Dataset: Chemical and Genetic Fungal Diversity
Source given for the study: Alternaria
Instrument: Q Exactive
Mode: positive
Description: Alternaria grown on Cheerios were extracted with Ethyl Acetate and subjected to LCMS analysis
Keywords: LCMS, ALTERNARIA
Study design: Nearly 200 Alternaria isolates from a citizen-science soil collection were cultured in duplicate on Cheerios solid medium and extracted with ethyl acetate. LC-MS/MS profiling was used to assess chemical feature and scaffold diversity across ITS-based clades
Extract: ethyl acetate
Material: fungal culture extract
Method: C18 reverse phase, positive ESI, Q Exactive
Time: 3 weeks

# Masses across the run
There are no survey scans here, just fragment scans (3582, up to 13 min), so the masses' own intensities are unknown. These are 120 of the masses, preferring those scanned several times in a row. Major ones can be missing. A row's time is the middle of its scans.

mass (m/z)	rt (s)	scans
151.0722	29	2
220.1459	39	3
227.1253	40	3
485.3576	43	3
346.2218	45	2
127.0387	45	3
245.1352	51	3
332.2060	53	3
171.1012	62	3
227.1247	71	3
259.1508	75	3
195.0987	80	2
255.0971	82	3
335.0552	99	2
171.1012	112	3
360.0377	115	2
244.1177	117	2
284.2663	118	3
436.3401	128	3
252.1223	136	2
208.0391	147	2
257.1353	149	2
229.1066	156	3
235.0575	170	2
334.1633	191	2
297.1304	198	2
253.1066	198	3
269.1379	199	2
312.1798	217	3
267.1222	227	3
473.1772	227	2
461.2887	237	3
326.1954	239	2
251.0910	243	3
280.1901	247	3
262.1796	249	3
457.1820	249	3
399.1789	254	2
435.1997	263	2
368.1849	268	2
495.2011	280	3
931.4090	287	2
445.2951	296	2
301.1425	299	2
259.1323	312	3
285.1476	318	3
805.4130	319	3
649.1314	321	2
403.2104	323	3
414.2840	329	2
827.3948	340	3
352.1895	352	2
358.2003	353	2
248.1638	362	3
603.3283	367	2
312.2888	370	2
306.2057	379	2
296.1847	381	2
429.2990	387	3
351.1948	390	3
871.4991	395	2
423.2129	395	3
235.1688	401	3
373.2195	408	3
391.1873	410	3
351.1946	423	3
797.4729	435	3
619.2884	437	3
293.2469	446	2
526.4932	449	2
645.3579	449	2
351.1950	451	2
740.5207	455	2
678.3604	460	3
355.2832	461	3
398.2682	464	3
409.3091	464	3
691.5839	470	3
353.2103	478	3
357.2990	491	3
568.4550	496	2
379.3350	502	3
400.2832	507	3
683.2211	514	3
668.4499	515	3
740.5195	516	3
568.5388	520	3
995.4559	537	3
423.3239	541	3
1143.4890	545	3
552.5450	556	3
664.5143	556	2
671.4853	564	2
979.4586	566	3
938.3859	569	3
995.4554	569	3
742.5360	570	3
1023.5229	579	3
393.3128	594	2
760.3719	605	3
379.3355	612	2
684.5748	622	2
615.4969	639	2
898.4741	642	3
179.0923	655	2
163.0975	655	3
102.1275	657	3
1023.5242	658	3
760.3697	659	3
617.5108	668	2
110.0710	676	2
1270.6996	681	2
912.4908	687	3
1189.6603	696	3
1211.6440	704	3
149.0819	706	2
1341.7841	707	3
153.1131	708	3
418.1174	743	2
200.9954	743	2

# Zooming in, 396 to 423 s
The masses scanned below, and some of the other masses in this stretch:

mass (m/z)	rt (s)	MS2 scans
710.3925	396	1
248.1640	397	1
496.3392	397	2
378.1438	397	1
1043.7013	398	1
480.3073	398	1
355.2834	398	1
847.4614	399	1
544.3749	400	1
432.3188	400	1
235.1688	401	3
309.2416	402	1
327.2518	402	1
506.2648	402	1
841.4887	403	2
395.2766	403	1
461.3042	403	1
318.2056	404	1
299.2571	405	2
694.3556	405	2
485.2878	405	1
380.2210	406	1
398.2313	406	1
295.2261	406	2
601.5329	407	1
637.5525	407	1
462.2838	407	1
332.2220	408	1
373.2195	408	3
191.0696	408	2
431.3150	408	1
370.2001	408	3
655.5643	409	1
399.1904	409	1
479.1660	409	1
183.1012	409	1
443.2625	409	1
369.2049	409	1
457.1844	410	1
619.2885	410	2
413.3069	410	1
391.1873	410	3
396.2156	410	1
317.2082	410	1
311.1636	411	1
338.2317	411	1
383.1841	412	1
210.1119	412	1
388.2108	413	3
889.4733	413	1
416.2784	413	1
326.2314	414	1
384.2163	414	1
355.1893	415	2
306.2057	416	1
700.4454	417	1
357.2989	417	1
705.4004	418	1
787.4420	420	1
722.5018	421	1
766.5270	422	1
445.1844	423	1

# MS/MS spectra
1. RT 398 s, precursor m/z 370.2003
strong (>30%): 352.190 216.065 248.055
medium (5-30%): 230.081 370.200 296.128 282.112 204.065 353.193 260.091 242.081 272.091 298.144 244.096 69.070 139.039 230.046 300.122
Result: Peaks explained: 352.190 C22H26NO3+, 296.128 C18H18NO3+, 230.081 C13H12NO3+, 216.065 C12H10NO3+. Ion formula C22H28NO4+; adduct and structure open. (p = 1.00)

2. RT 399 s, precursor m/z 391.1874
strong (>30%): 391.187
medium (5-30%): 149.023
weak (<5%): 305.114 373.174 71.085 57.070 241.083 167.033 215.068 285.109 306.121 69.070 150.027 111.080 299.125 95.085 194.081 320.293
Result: Best ion formula, uncertain: C23H28NaO4+. This ion alone may not settle the call. (p = 0.73)

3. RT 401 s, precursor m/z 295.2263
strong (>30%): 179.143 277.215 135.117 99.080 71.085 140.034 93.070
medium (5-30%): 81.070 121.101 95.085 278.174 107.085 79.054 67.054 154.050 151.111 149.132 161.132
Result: Neutral losses: H2O (water) to 277.215. FA 18:3;O, C18H30O3, [M+H]+ (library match). The places of the oxygens and of any double bond are not determined.

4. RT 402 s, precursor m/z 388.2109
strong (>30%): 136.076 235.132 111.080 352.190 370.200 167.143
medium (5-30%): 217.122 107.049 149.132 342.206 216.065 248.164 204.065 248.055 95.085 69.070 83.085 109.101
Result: Assigned product ions: 235.132 C14H19O3+, 136.076 C8H10NO+, 111.080 C7H11O+. Ion formula C22H30NO5+; adduct and structure open. (p = 1.00)

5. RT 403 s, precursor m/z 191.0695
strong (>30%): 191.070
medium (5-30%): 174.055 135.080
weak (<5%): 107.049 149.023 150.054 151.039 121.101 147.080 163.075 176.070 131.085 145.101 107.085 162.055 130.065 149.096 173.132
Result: Reads as calcium adduct ion (CaC5H15N2O3+). (p = 0.74)

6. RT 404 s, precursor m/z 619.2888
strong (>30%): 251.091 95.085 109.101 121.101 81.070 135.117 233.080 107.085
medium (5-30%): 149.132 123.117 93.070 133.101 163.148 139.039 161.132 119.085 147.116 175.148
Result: Candidate ion formulas, none certain: C36H43O9+, score 0.57. The first would be C36H42O9 as [M+H]+. Assuming C36H43O9+: assigned product ions: 251.091 C13H15O5+, 95.085 C7H11+.

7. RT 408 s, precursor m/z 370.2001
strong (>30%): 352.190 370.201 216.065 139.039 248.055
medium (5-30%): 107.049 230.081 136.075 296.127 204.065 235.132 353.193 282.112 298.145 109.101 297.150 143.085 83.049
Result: Assigned ions: 352.190 C22H26NO3+, 230.081 C13H12NO3+, 216.065 C12H10NO3+, 139.039 C7H7O3+, 136.075 C8H10NO+, 107.049 C7H7O+. Ion formula C22H28NO4+; adduct and structure open. (p = 1.00)

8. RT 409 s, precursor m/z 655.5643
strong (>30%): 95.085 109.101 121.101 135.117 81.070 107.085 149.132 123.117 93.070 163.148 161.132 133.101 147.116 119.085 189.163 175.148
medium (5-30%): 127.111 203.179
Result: Small ions: 135.117 C10H15+, 121.101 C9H13+, 109.101 C8H13+, 95.085 C7H11+, 81.070 C6H9+.

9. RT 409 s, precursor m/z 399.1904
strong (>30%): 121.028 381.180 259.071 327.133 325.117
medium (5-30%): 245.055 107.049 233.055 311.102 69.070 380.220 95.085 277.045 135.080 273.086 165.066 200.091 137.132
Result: Assigned product ions: 381.180 C22H25N2O4+, 121.028 C7H5O2+. Ion formula C22H27N2O5+; adduct and structure open. (p = 0.97)

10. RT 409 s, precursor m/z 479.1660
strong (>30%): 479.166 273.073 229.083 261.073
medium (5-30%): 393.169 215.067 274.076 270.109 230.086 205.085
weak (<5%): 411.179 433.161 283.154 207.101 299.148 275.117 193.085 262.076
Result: Assigned ions: 393.169 C24H25O5+, 273.073 C13H14NaO5+, 261.073 C12H14NaO5+, 229.083 C12H14NaO3+. Ion C25H28NaO8+, likely [M+Na]+ of C25H28O8; structure open. (p = 0.99)

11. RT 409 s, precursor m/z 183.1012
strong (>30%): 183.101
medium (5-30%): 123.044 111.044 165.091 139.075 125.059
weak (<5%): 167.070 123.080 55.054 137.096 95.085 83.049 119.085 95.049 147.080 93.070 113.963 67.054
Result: Fragment formulas: 165.091 C10H13O2+, 123.044 C7H7O2+, 111.044 C6H7O2+. Ion C10H15O3+, likely [M+H]+ of C10H14O3; structure open. (p = 0.87)

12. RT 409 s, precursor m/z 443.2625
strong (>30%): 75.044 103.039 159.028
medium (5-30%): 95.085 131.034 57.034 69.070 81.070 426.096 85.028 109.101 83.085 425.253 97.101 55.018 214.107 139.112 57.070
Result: Assigned ions: 159.028 C6H7O5+, 103.039 C4H7O3+, 95.085 C7H11+, 75.044 C3H7O2+. Best ion formula, uncertain: C23H39O8+. (p = 0.81)

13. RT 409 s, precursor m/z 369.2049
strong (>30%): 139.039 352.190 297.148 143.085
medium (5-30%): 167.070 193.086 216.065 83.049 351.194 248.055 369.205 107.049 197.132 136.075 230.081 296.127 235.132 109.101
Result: Peaks explained: 297.148 C19H21O3+, 139.039 C7H7O3+. Ion C23H29O4+, likely [M+H]+ of C23H28O4; structure open. (p = 0.80)

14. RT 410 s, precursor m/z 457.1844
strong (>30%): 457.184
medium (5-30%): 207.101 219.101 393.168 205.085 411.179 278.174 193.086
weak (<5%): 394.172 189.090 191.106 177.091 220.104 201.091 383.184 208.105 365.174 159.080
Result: Elutes with scan 10, and together they fit one molecule, C25H28O8, as [M+Na]+ there and [M+H]+ here. So this ion is probably C25H29O8+.

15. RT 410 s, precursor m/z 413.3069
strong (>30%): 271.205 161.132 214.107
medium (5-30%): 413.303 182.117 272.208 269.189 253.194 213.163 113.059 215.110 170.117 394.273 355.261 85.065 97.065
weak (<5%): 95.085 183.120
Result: Small ions: 170.117 C9H16NO2+, 161.132 C12H17+, 113.059 C6H9O2+, 97.065 C6H9O+, 85.065 C5H9O+.

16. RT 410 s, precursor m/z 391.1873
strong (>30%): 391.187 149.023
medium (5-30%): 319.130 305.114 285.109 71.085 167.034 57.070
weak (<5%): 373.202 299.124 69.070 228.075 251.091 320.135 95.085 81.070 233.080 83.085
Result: Comes out with scan 13, and the two masses fit one molecule, C23H28O4, as [M+H]+ there and [M+Na]+ here. So this ion is probably C23H28NaO4+.

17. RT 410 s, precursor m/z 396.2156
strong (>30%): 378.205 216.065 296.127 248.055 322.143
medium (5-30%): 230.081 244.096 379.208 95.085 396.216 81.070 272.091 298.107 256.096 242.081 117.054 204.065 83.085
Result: Fragments: 378.205 C24H28NO3+, 322.143 C20H20NO3+, 296.127 C18H18NO3+, 216.065 C12H10NO3+. Ion formula C24H30NO4+; adduct and structure open. (p = 0.99)

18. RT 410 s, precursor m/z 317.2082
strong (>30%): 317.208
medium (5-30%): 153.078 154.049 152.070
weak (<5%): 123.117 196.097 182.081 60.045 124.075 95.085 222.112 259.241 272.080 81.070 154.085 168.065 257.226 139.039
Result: Elutes with scan 3, and together they fit one molecule, C18H30O3, as [M+H]+ there and [M+Na]+ here. That would make the ion C18H30NaO3+.

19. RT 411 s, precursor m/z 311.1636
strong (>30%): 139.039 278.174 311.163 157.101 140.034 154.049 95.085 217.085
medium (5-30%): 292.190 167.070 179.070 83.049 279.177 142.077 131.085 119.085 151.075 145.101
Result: Assigned ions: 157.101 C12H13+, 139.039 C7H7O3+, 95.085 C7H11+. Best ion formula, uncertain: C20H23O3+. (p = 0.82)

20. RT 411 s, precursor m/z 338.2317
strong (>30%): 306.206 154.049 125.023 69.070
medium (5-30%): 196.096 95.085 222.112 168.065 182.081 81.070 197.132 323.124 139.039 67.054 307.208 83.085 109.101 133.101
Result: Fragments: 306.206 C18H28NO3+, 154.049 C7H8NO3+. Ion C19H32NO4+, likely [M+H]+ of C19H31NO4; structure open. (p = 0.85)

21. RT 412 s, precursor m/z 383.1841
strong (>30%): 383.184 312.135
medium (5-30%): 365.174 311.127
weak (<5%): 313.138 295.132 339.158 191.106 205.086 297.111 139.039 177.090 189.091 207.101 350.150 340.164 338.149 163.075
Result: Peaks explained: 365.174 C23H25O4+, 339.158 C21H23O4+, 311.127 C19H19O4+, 295.132 C19H19O3+. Ion formula C23H27O5+; adduct and structure open. (p = 0.93)

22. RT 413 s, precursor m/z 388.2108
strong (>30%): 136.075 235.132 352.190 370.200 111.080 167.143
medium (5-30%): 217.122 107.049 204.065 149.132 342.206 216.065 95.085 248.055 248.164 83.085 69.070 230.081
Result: Fragment formulas: 352.190 C22H26NO3+, 235.132 C14H19O3+, 136.075 C8H10NO+. Ion formula C22H30NO5+; adduct and structure open. (p = 1.00)

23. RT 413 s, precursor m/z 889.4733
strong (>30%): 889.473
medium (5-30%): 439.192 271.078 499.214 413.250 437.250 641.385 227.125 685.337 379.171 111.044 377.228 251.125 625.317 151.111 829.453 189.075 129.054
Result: Losses from the precursor: C2H4O2 to 829.453. Small ions: 151.111 C10H15O+, 129.054 C6H9O3+, 111.044 C6H7O2+.

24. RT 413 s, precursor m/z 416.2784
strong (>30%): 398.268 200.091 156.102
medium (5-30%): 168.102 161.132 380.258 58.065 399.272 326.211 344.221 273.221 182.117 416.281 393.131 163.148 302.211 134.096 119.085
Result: Peaks explained: 398.268 C25H36NO3+, 380.258 C25H34NO2+, 200.091 C9H14NO4+, 168.102 C9H14NO2+, 161.132 C12H17+, 156.102 C8H14NO2+. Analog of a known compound (CCC(C)c1c(O)c(C(=O)C2C3C(C)CC(C)CC3C=CC2C2(C)OC2C)c(O)n1C); mass difference -14.0157, -CH2. (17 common, 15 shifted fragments) Likely C25H37NO4, observed as [M+H]+. Likely change: one CH2 fewer (demethylated form or lower homolog). The link is tentative.

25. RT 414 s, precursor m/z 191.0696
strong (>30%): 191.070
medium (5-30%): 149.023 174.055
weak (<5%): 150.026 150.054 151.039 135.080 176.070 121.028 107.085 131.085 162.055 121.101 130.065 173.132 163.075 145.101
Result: Ion formula C11H11O3+; adduct and structure open. This scan alone may not settle the call. (p = 0.97).
Structure candidates for C11H12O4 [M+H-H2O]+, most likely first:
- 2-propoxycarbonylbenzoic acid, CCCOC(=O)c1ccccc1C(=O)O: 36%
- not listed: 64%

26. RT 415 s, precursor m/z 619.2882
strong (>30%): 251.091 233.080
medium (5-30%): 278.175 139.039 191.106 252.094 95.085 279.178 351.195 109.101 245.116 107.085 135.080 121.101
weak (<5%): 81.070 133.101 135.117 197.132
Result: Small ions: 139.039 C7H7O3+, 135.080 C9H11O+, 109.101 C8H13+, 107.085 C8H11+, 95.085 C7H11+.

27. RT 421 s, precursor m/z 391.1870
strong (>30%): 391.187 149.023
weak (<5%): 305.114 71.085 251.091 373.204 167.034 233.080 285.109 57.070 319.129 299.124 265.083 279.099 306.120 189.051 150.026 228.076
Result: Appears at about the same time as scan 13, and the two masses fit one molecule, C23H28O4, as [M+H]+ there and [M+Na]+ here. So this ion is probably C23H28NaO4+.

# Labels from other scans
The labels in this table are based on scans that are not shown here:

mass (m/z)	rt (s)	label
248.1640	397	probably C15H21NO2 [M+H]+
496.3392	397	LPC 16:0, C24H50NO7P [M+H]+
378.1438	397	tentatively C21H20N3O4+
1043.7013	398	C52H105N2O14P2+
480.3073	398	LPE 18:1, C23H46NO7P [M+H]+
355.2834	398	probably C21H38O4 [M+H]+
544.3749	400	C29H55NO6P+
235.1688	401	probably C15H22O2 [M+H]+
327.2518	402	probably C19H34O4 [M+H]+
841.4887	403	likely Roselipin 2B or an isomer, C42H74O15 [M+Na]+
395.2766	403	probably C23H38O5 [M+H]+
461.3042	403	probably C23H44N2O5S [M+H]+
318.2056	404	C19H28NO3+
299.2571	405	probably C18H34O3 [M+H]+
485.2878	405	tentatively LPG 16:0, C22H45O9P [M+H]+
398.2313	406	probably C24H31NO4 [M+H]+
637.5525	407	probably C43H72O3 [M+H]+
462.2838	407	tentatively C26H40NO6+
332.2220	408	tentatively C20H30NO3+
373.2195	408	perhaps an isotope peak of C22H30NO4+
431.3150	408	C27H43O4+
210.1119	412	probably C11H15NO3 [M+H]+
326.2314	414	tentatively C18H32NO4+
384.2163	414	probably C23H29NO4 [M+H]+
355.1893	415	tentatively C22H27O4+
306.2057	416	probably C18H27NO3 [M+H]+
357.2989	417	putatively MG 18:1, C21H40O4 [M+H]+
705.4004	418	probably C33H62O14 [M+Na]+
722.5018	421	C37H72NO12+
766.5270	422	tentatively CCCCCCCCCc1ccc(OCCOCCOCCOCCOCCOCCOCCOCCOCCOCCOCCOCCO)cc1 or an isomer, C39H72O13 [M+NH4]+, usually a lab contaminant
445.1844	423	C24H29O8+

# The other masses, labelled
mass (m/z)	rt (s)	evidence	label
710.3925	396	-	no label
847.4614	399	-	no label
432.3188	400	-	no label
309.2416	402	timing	probably [M+H-H2O]+ of the molecule that gives 327.2518 (C19H34O4)
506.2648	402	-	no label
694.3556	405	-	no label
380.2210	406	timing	probably [M+H-H2O]+ of the molecule that gives 398.2313 (C24H31NO4)
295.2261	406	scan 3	putatively FA 18:3;O, C18H30O3 [M+H]+
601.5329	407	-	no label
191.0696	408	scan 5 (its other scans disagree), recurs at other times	probably a calcium adduct ion (perhaps background, or a peak's tail)
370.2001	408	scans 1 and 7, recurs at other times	C22H28NO4+ (perhaps background, or a peak's tail)
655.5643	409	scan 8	no label
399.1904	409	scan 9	C22H27N2O5+
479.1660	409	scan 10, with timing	probably [M+Na]+ of the molecule that gives 457.1844 (C25H28O8)
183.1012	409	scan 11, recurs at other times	probably C10H14O3 [M+H]+ (perhaps background, or a peak's tail)
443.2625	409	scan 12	tentatively C23H39O8+
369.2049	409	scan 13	probably C23H28O4 [M+H]+
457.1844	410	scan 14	probably C25H28O8 [M+H]+
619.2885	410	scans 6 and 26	no label
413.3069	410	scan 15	no label
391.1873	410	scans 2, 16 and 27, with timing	probably [M+Na]+ of the molecule that gives 369.2049 (C23H28O4)
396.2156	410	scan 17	C24H30NO4+
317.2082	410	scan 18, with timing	probably [M+Na]+ of the molecule that gives 295.2261 (putatively FA 18:3;O)
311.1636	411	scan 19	tentatively C20H23O3+
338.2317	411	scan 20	probably C19H31NO4 [M+H]+
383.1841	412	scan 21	C23H27O5+
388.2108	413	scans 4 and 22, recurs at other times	C22H30NO5+ (perhaps background, or a peak's tail)
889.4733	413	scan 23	no label
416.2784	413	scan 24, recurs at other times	probably C25H37NO4 [M+H]+ (perhaps background, or a peak's tail)
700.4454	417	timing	probably [M+NH4]+ of the molecule that gives 705.4004 (C33H62O14)
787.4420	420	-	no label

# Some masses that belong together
- At 402 s, 2 masses probably come from one molecule, C19H34O4: 327.2518 [M+H]+ and 309.2416 [M+H-H2O]+.
- At 406 s, 2 masses probably come from one molecule, C24H31NO4: 398.2313 [M+H]+ and 380.2210 [M+H-H2O]+.
- At 406 s, 2 masses probably come from one molecule, putatively FA 18:3;O (C18H30O3): 295.2261 [M+H]+ and 317.2082 [M+Na]+.
- At 409 s, 2 masses probably come from one molecule, C23H28O4: 369.2049 [M+H]+ and 391.1873 [M+Na]+.
- At 410 s, 2 masses probably come from one molecule, C25H28O8: 457.1844 [M+H]+ and 479.1660 [M+Na]+.
- At 418 s, 2 masses probably come from one molecule, C33H62O14: 705.4004 [M+Na]+ and 700.4454 [M+NH4]+.